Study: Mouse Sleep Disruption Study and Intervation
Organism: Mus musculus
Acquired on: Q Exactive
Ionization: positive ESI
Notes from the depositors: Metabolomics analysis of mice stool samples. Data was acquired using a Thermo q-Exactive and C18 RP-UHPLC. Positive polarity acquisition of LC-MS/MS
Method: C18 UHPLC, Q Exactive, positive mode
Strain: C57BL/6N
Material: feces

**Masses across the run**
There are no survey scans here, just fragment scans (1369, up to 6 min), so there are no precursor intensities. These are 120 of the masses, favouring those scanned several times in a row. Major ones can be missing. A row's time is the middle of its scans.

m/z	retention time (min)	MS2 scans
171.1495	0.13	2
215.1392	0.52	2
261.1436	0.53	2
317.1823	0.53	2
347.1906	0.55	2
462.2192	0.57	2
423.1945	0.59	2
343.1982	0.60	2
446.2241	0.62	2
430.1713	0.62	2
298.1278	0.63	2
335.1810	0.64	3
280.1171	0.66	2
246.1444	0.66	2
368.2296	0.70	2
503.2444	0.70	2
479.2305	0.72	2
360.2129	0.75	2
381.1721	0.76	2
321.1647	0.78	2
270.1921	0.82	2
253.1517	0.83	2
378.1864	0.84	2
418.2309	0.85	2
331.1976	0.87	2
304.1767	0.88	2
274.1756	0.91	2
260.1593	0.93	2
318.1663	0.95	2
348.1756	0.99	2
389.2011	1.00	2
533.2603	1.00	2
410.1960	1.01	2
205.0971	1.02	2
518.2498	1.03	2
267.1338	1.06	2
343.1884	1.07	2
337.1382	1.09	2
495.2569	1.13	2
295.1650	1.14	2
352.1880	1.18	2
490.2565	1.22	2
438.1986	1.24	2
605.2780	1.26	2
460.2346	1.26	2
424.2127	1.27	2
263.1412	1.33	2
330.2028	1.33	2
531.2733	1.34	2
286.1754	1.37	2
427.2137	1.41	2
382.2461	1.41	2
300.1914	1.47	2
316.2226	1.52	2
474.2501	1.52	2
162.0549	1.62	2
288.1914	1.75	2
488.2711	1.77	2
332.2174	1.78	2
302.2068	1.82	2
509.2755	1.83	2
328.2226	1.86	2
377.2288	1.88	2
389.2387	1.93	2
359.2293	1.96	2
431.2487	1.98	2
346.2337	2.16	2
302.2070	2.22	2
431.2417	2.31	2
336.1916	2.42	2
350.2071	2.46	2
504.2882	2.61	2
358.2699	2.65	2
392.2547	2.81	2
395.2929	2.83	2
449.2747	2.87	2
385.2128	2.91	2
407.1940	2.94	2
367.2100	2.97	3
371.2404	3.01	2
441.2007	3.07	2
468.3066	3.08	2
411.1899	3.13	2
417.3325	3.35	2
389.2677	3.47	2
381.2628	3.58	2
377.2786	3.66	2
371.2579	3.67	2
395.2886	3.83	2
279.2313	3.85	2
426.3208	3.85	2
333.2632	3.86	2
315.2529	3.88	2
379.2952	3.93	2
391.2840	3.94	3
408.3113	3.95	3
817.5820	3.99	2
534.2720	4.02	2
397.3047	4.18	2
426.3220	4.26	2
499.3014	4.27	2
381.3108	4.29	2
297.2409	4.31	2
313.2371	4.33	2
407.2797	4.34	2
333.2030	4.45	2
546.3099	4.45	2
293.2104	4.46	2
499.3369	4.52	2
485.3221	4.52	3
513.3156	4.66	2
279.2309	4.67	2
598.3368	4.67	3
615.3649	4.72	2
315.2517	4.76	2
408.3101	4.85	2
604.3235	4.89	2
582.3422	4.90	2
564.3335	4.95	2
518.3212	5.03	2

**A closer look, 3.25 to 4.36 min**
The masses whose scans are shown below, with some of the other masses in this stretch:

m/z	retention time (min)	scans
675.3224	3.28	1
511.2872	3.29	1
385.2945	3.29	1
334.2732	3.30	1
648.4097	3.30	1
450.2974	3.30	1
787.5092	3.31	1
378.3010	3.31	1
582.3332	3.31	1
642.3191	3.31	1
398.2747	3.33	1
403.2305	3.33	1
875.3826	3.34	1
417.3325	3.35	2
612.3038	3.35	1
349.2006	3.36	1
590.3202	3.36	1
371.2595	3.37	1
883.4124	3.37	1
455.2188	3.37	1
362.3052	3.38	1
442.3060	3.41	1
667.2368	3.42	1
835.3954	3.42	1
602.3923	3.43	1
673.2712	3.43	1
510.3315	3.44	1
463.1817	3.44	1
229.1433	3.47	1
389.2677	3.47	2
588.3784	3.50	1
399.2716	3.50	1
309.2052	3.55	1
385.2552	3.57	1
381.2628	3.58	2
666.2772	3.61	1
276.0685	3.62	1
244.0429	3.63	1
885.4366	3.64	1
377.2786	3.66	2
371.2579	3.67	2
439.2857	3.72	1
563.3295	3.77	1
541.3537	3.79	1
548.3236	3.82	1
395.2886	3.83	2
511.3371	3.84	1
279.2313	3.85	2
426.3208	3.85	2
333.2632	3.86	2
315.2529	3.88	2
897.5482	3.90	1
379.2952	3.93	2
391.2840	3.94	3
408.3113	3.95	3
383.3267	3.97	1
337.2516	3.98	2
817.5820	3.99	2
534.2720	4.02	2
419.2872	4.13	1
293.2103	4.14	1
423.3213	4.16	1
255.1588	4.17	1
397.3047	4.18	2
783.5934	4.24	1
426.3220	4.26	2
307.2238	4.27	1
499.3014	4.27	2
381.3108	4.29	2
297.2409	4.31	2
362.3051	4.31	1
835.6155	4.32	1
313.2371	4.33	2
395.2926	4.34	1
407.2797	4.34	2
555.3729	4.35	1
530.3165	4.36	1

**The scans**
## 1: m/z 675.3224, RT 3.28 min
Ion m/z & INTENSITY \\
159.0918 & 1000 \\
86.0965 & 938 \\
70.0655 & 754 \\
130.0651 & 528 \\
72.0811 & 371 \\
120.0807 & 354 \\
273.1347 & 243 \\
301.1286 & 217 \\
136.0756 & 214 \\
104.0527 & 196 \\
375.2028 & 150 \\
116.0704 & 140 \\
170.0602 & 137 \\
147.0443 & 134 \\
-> By mass alone: 159.0918 C10H11N2+, 130.0651 C9H8N+, 116.0704 C5H10NO2+, 86.0965 C5H12N+, 72.0811 C4H10N+, 70.0655 C4H8N+.

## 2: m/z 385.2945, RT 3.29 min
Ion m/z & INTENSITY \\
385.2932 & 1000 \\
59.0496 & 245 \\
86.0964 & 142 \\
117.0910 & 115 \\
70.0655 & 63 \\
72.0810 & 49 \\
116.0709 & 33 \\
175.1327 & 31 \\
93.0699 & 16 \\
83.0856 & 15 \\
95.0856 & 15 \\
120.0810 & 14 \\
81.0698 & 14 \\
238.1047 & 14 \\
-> By mass alone: 116.0709 C5H10NO2+, 95.0856 C7H11+, 93.0699 C7H9+, 86.0964 C5H12N+, 83.0856 C6H11+, 81.0698 C6H9+, 72.0810 C4H10N+, 70.0655 C4H8N+, 59.0496 C3H7O+.

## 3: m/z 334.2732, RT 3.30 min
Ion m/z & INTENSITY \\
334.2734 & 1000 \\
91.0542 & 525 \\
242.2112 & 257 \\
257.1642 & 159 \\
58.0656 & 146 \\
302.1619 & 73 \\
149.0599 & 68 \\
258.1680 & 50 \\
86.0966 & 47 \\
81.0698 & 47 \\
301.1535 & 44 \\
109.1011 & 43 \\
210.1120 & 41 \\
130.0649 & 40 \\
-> Likely formula C21H36NO2 ([M]+, ion C21H36NO2+).
Candidates for C21H36NO2 [M]+, with the chance of each: C[N+](C)(CCCCCCCCCCCC(=O)O)Cc1ccccc1 (in silico) 20%; other 80%
Fragment ions: 334.2734 precursor; 242.2112 C14H28NO2+ (loss of C7H8); 149.0599 C9H9O2+; 130.0649 C9H8N+; 109.1011 C8H13+; 91.0542 C7H7+; 86.0966 C5H12N+; 81.0698 C6H9+; 58.0656 C3H8N+

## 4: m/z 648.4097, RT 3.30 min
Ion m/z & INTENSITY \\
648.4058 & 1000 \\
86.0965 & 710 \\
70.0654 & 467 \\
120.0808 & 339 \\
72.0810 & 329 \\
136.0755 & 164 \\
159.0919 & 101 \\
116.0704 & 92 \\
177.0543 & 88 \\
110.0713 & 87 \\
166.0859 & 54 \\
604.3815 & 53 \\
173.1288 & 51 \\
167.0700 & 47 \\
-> Likely formula C30H55N7O7 ([M+Na]+, ion C30H55N7NaO7+). Class: Carboxylic acids and derivatives. Another ion of the same compound would help confirm this.
Fragment ions: 648.4058 precursor; 177.0543 C10H9O3+; 173.1288 C8H17N2O2+; 167.0700 C9H11O3+; 166.0859 C9H12NO2+; 159.0919 C10H11N2+; 136.0755 C8H10NO+; 116.0704 C5H10NO2+; 110.0713 C5H8N3+; 86.0965 C5H12N+; 72.0810 C4H10N+; 70.0654 C4H8N+

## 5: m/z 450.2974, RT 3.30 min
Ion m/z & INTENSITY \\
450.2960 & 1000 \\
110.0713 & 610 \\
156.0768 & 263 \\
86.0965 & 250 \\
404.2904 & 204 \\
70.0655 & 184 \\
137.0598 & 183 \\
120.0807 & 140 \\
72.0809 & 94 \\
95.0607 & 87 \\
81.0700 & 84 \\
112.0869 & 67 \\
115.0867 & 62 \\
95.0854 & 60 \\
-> Tentative composition C24H40N3O5+.
Fragment ions: 450.2960 precursor; 404.2904 C23H38N3O3+ (loss of CH2O2); 156.0768 C6H10N3O2+; 137.0598 C8H9O2+; 115.0867 C5H11N2O+; 112.0869 C5H10N3+; 110.0713 C5H8N3+; 95.0854 C7H11+; 95.0607 C5H7N2+; 86.0965 C5H12N+; 81.0700 C6H9+; 72.0809 C4H10N+; 70.0655 C4H8N+

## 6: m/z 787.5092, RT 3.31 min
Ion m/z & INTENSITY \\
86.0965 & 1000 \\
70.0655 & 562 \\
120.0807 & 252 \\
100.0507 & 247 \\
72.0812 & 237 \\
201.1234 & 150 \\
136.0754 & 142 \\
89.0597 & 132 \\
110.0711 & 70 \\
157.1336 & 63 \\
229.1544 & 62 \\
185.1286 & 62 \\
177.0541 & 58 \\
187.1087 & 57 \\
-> By mass alone: 89.0597 C4H9O2+, 86.0965 C5H12N+, 72.0812 C4H10N+, 70.0655 C4H8N+.

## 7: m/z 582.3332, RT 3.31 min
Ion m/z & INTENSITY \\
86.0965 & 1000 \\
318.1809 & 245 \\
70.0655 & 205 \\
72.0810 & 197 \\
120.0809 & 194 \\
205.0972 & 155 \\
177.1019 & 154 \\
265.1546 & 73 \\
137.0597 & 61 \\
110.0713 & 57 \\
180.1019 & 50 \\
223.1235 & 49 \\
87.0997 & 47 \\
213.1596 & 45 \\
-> By mass alone: 86.0965 C5H12N+, 72.0810 C4H10N+, 70.0655 C4H8N+.

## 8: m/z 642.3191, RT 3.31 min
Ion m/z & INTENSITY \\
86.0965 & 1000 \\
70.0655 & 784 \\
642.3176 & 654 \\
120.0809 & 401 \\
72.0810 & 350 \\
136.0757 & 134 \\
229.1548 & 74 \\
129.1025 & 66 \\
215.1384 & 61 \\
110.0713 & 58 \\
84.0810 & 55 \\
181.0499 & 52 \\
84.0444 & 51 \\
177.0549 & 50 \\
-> By mass alone: 86.0965 C5H12N+, 84.0810 C5H10N+, 84.0444 C4H6NO+, 72.0810 C4H10N+, 70.0655 C4H8N+.

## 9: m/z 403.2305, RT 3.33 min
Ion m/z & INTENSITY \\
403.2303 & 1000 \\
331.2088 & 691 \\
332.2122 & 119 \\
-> Likely formula C18H36O8 ([M+Na]+, ion C18H36NaO8+). This scan alone may not settle the call.
Candidates for C18H36O8 [M+Na]+, with the chance of each: CC(O)COC(C)COC(C)COC(C)COC(C)COCCC(=O)O 23%; CCC(C)COCCOCCOCCOCCOCCOCCC(=O)O 9%; other 68%
Fragment ions: 403.2303 precursor; 331.2088 C15H32NaO6+ (loss of C3H4O2)

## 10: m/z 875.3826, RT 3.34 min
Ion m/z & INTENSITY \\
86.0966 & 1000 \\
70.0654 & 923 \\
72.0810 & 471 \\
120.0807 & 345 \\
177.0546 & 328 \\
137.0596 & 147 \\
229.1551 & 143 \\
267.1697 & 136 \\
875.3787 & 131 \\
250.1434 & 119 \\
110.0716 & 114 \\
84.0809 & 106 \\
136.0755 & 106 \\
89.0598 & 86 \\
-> By mass alone: 89.0598 C4H9O2+, 86.0966 C5H12N+, 84.0809 C5H10N+, 72.0810 C4H10N+, 70.0654 C4H8N+.

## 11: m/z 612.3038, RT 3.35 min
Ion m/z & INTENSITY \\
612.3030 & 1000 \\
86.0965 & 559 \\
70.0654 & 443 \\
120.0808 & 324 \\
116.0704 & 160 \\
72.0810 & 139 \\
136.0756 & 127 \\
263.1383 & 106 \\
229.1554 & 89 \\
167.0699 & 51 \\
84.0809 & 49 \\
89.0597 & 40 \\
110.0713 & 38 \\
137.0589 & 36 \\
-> Likely formula C34H43N3O6 ([M+Na]+, ion C34H43N3NaO6+). Another ion of the same compound would help confirm this.
Fragment ions: 612.3030 precursor; 167.0699 C9H11O3+; 137.0589 C8H9O2+; 136.0756 C8H10NO+; 116.0704 C5H10NO2+; 110.0713 C5H8N3+; 86.0965 C5H12N+; 84.0809 C5H10N+; 72.0810 C4H10N+; 70.0654 C4H8N+

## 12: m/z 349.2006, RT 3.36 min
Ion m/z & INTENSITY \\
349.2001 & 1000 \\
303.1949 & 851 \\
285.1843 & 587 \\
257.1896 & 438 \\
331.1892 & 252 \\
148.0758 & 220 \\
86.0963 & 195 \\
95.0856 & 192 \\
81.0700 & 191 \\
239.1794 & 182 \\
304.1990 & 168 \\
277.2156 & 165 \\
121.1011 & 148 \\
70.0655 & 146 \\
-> Neutral losses: H2O to 331.1892, CH2O2 to 303.1949, CH2O2 + H2O to 285.1843. By mass alone: 121.1011 C9H13+, 95.0856 C7H11+, 86.0963 C5H12N+, 81.0700 C6H9+, 70.0655 C4H8N+.

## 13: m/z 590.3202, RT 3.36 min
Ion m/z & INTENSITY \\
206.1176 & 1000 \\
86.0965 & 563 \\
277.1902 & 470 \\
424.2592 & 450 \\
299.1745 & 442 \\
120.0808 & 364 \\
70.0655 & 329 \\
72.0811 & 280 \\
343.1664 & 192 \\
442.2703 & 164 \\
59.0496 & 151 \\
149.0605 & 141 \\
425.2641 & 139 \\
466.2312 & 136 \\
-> Appears at about the same time as scan 11, and together they fit one molecule, C34H43N3O6, as [M+Na]+ there and [M+H]+ here. So this ion is probably C34H44N3O6+.
Candidates for C34H43N3O6 [M+H]+, with the chance of each: O=C(CCc1ccc(O)cc1)NCCCCN(CCCNC(=O)CCc1ccc(O)cc1)C(=O)CCc1ccc(O)cc1 (in silico) 16%; other 84%
Fragment ions: 466.2312 C26H32N3O5+; 442.2703 C25H36N3O4+; 424.2592 C25H34N3O3+; 343.1664 C19H23N2O4+; 299.1745 C18H23N2O2+; 277.1902 C16H25N2O2+; 206.1176 C12H16NO2+; 149.0605 C9H9O2+; 86.0965 C5H12N+; 72.0811 C4H10N+; 70.0655 C4H8N+; 59.0496 C3H7O+

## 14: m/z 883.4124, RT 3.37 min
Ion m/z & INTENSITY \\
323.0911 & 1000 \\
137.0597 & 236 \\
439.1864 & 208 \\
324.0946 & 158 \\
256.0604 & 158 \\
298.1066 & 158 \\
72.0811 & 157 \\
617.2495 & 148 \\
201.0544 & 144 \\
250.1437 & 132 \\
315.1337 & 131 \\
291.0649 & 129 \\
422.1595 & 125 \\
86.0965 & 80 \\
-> By mass alone: 86.0965 C5H12N+, 72.0811 C4H10N+.

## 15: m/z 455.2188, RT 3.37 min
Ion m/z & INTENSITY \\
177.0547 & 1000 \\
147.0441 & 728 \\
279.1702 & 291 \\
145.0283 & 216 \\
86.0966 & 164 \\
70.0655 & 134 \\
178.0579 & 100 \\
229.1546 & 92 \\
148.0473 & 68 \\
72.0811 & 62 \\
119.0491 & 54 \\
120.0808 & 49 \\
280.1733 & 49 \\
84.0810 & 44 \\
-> Likely formula C25H30N2O6 ([M+H]+, ion C25H31N2O6+).
Fragment ions: 279.1702 C15H23N2O3+; 229.1546 C11H21N2O3+; 177.0547 C10H9O3+; 147.0441 C9H7O2+; 145.0283 C9H5O2+; 119.0491 C8H7O+; 86.0966 C5H12N+; 84.0810 C5H10N+; 72.0811 C4H10N+; 70.0655 C4H8N+

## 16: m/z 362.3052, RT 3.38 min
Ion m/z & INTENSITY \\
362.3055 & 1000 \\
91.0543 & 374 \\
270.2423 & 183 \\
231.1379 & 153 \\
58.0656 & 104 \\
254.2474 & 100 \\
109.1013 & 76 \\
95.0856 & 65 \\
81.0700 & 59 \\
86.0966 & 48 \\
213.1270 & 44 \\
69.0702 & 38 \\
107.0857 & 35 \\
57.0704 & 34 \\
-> [M]+ of C23H40NO2; a weak lead is C[N+](C)(CCCCCCCCCCCCCC(=O)O)Cc1ccccc1 or something close to it. Class: Benzene and substituted derivatives.
Candidates for C23H40NO2 [M]+, with the chance of each: C[N+](C)(CCCCCCCCCCCCCC(=O)O)Cc1ccccc1 23%; other 77%
Fragment ions: 362.3055 precursor; 270.2423 C16H32NO2+ (loss of C7H8); 254.2474 C16H32NO+; 109.1013 C8H13+; 107.0857 C8H11+; 95.0856 C7H11+; 91.0543 C7H7+; 86.0966 C5H12N+; 81.0700 C6H9+; 69.0702 C5H9+; 58.0656 C3H8N+; 57.0704 C4H9+

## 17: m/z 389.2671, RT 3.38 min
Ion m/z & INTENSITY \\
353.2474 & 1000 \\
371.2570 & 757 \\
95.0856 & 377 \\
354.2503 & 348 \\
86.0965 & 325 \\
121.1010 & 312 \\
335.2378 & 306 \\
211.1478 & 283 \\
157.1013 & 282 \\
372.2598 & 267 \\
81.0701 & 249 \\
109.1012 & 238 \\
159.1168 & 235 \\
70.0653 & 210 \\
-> Neutral losses: H2O to 371.2570, 2 H2O to 353.2474. By mass alone: 159.1168 C12H15+, 157.1013 C12H13+, 121.1010 C9H13+, 109.1012 C8H13+, 95.0856 C7H11+, 86.0965 C5H12N+, 81.0701 C6H9+, 70.0653 C4H8N+.

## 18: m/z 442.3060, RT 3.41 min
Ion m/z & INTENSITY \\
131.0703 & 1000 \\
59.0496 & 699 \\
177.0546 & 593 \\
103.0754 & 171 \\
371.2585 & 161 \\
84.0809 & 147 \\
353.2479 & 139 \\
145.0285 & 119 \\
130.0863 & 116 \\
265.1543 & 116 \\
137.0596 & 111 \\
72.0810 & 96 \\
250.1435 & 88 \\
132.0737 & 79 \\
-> By mass alone: 84.0809 C5H10N+, 72.0810 C4H10N+, 59.0496 C3H7O+. Candidate ion formulas, none certain: C26H40N3O3+ 0.30.

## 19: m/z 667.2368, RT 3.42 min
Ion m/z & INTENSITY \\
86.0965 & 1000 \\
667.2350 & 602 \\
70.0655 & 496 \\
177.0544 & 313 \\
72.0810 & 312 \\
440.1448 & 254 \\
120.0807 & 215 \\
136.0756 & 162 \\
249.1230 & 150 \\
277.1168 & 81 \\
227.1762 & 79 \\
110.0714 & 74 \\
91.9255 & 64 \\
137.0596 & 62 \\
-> By mass alone: 86.0965 C5H12N+, 72.0810 C4H10N+, 70.0655 C4H8N+.

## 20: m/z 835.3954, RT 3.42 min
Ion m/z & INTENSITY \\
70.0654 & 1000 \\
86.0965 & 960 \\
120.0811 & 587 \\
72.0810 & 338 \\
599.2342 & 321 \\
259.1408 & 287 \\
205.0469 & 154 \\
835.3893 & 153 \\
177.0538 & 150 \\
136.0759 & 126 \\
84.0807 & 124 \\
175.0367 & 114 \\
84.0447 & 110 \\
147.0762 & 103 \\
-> Tentative composition C44H56N6NaO9+. Another ion of the same compound would help confirm this.
Fragment ions: 177.0538 C10H9O3+; 147.0762 C5H11N2O3+; 136.0759 C8H10NO+; 86.0965 C5H12N+; 84.0807 C5H10N+; 84.0447 C4H6NO+; 72.0810 C4H10N+; 70.0654 C4H8N+

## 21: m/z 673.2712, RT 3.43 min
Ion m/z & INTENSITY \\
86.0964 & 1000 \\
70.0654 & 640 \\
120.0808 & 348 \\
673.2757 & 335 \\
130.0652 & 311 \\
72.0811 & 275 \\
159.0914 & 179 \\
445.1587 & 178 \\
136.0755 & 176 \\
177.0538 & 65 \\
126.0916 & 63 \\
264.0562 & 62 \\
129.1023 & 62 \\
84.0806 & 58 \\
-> Tentative composition C35H42N2NaO10+. Another ion of the same compound would help confirm this.
Fragment ions: 673.2757 precursor; 177.0538 C10H9O3+; 159.0914 C10H11N2+; 136.0755 C8H10NO+; 130.0652 C9H8N+; 126.0916 C7H12NO+; 86.0964 C5H12N+; 84.0806 C5H10N+; 72.0811 C4H10N+; 70.0654 C4H8N+

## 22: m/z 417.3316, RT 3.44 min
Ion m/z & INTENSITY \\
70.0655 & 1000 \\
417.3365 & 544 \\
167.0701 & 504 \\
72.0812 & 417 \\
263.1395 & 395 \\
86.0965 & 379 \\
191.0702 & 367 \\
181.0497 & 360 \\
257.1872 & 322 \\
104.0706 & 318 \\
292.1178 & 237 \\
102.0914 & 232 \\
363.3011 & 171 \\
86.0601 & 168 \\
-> Neutral losses: 3 H2O to 363.3011. Candidate ion formulas, none certain: C22H45N2O5+ 0.90. The first would be C22H44N2O5 as [M+H]+. Assuming C22H45N2O5+: fragments: 363.3011 C22H39N2O2+, 257.1872 C13H25N2O3+, 191.0702 C11H11O3+, 181.0497 C9H9O4+, 167.0701 C9H11O3+, 104.0706 C4H10NO2+, 102.0914 C5H12NO+, 86.0965 C5H12N+, 86.0601 C4H8NO+, 72.0812 C4H10N+, 70.0655 C4H8N+.

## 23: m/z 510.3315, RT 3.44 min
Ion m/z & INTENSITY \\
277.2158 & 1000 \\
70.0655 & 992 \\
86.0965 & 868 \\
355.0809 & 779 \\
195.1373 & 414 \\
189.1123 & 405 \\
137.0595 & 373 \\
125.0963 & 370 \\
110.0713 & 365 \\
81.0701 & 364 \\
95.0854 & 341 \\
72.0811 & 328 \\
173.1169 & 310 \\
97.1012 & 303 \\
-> By mass alone: 97.1012 C7H13+, 95.0854 C7H11+, 86.0965 C5H12N+, 81.0701 C6H9+, 72.0811 C4H10N+, 70.0655 C4H8N+.

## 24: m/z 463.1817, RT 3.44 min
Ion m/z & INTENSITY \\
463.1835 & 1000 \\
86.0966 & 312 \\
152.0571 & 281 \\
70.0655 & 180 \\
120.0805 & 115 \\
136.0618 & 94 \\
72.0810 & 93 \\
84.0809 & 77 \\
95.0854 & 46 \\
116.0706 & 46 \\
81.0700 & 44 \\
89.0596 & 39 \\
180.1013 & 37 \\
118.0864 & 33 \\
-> [M+Na]+ of C24H28N2O6; best candidate, uncertain: Diferuloyl putrescine, COc1cc(C=CC(=O)NCCCCNC(=O)C=Cc2ccc(O)c(OC)c2)ccc1O. Another ion of the same compound would help confirm this.
Fragment ions: 463.1835 precursor; 180.1013 C10H14NO2+; 152.0571 C7H8N2O2+•; 118.0864 C5H12NO2+; 116.0706 C5H10NO2+; 95.0854 C7H11+; 86.0966 C5H12N+; 84.0809 C5H10N+; 81.0700 C6H9+; 72.0810 C4H10N+; 70.0655 C4H8N+

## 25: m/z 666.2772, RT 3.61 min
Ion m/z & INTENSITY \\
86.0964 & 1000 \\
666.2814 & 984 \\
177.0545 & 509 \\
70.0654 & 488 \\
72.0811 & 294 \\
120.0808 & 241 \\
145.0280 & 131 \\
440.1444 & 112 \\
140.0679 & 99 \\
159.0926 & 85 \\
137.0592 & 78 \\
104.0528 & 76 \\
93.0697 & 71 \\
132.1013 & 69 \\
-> By mass alone: 93.0697 C7H9+, 86.0964 C5H12N+, 72.0811 C4H10N+, 70.0654 C4H8N+.

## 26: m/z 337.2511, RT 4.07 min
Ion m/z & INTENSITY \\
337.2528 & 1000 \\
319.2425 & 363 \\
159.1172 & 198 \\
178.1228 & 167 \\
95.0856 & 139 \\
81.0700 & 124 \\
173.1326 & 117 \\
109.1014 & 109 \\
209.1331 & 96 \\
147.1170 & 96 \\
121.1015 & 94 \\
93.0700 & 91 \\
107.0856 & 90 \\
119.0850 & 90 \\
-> The ion is C24H33O+. This scan alone may not settle the call.
Fragment ions: 337.2528 precursor; 319.2425 C24H31+ (loss of H2O); 209.1331 C16H17+; 173.1326 C13H17+; 159.1172 C12H15+; 147.1170 C11H15+; 121.1015 C9H13+; 119.0850 C9H11+; 109.1014 C8H13+; 107.0856 C8H11+; 95.0856 C7H11+; 93.0700 C7H9+; 81.0700 C6H9+

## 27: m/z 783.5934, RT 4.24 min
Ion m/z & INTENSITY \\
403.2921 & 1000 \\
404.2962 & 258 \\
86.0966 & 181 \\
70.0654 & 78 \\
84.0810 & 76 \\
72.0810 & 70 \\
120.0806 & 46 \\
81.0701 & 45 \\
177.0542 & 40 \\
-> By mass alone: 86.0966 C5H12N+, 84.0810 C5H10N+, 72.0810 C4H10N+, 70.0654 C4H8N+.

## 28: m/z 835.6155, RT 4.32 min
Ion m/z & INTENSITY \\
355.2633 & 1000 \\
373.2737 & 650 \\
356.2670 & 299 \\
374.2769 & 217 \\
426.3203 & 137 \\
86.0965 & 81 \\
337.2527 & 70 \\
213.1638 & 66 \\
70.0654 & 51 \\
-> Tentative composition C48H84NO10+. The selected precursor is its M+1 isotope peak.

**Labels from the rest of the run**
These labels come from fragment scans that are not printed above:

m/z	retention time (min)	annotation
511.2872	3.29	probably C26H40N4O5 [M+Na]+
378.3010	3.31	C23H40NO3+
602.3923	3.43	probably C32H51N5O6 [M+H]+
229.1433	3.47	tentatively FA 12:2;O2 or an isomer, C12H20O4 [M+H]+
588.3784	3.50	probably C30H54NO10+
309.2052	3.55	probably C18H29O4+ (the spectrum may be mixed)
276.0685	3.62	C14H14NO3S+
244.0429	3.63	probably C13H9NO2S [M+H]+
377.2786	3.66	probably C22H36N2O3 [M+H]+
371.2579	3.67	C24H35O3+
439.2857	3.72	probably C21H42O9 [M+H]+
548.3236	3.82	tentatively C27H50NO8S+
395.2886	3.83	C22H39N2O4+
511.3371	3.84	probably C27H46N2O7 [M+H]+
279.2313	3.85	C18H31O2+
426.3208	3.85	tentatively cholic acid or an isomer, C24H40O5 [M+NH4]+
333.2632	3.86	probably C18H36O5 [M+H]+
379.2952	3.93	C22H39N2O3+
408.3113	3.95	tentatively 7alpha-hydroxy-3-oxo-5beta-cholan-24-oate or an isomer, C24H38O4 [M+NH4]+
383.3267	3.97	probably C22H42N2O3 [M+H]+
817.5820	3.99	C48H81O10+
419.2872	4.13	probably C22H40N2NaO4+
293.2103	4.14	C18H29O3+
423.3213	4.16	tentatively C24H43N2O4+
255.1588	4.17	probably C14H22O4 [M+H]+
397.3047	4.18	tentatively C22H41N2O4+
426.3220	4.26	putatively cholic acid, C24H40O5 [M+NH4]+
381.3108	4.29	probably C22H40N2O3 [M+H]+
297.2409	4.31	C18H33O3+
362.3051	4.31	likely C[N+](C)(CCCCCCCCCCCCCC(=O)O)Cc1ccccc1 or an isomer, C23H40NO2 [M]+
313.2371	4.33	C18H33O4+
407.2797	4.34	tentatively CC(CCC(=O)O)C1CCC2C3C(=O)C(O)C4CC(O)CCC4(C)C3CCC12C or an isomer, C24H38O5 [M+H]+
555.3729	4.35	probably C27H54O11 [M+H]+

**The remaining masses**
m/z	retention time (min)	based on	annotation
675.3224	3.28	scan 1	unknown
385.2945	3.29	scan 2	unknown
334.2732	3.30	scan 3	probably C21H36NO2 [M]+
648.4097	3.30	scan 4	probably C30H55N7O7 [M+Na]+
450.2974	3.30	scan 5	tentatively C24H40N3O5+
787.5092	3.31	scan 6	unknown
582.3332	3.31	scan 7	unknown
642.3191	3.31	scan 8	unknown
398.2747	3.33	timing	probably [M+NH4]+ of the molecule that gives 403.2305 (C18H36O8)
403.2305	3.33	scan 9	probably C18H36O8 [M+Na]+
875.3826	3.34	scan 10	unknown
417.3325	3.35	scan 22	unknown
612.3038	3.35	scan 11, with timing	probably [M+Na]+ of the molecule that gives 590.3202 (C34H43N3O6)
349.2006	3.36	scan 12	unknown
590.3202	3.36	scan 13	probably C34H43N3O6 [M+H]+
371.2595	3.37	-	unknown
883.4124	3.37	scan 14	unknown
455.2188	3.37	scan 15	probably C25H30N2O6 [M+H]+
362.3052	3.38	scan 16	tentatively C[N+](C)(CCCCCCCCCCCCCC(=O)O)Cc1ccccc1 or an isomer, C23H40NO2 [M]+
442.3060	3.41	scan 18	unknown
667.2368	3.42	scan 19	unknown
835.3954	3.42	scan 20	tentatively C44H56N6NaO9+
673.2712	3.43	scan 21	tentatively C35H42N2NaO10+
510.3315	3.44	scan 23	unknown
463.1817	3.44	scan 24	tentatively Diferuloyl putrescine, C24H28N2O6 [M+Na]+
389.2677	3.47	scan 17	unknown
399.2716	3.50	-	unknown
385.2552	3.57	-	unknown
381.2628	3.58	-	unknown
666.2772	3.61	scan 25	unknown
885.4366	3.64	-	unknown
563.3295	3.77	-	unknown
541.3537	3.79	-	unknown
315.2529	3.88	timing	probably [M+H-H2O]+ of the molecule that gives 333.2632 (C18H36O5)
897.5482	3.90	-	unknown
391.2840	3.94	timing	probably [M+H]+ of the molecule that gives 408.3113 (tentatively 7alpha-hydroxy-3-oxo-5beta-cholan-24-oate or an isomer)
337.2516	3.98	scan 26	probably C24H33O+
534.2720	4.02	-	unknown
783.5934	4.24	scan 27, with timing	probably [2M+Na]+ of the molecule that gives 381.3108 (C22H40N2O3)
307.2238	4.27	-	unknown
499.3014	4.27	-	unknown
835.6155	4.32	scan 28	perhaps an isotope peak of C48H84NO10+
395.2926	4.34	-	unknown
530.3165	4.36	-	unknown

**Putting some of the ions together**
- At 3.33 min, 2 masses probably come from one molecule, C18H36O8: 403.2305 [M+Na]+ and 398.2747 [M+NH4]+.
- At 3.36 min, 2 masses probably come from one molecule, C34H43N3O6: 590.3202 [M+H]+ and 612.3038 [M+Na]+.
- At 3.86 min, 2 masses probably come from one molecule, C18H36O5: 333.2632 [M+H]+ and 315.2529 [M+H-H2O]+.
- At 3.95 min, 2 masses probably come from one molecule, tentatively 7alpha-hydroxy-3-oxo-5beta-cholan-24-oate or an isomer (C24H38O4): 408.3113 [M+NH4]+ and 391.2840 [M+H]+.
- At 4.29 min, 2 masses probably come from one molecule, C22H40N2O3: 381.3108 [M+H]+ and 783.5934 [2M+Na]+.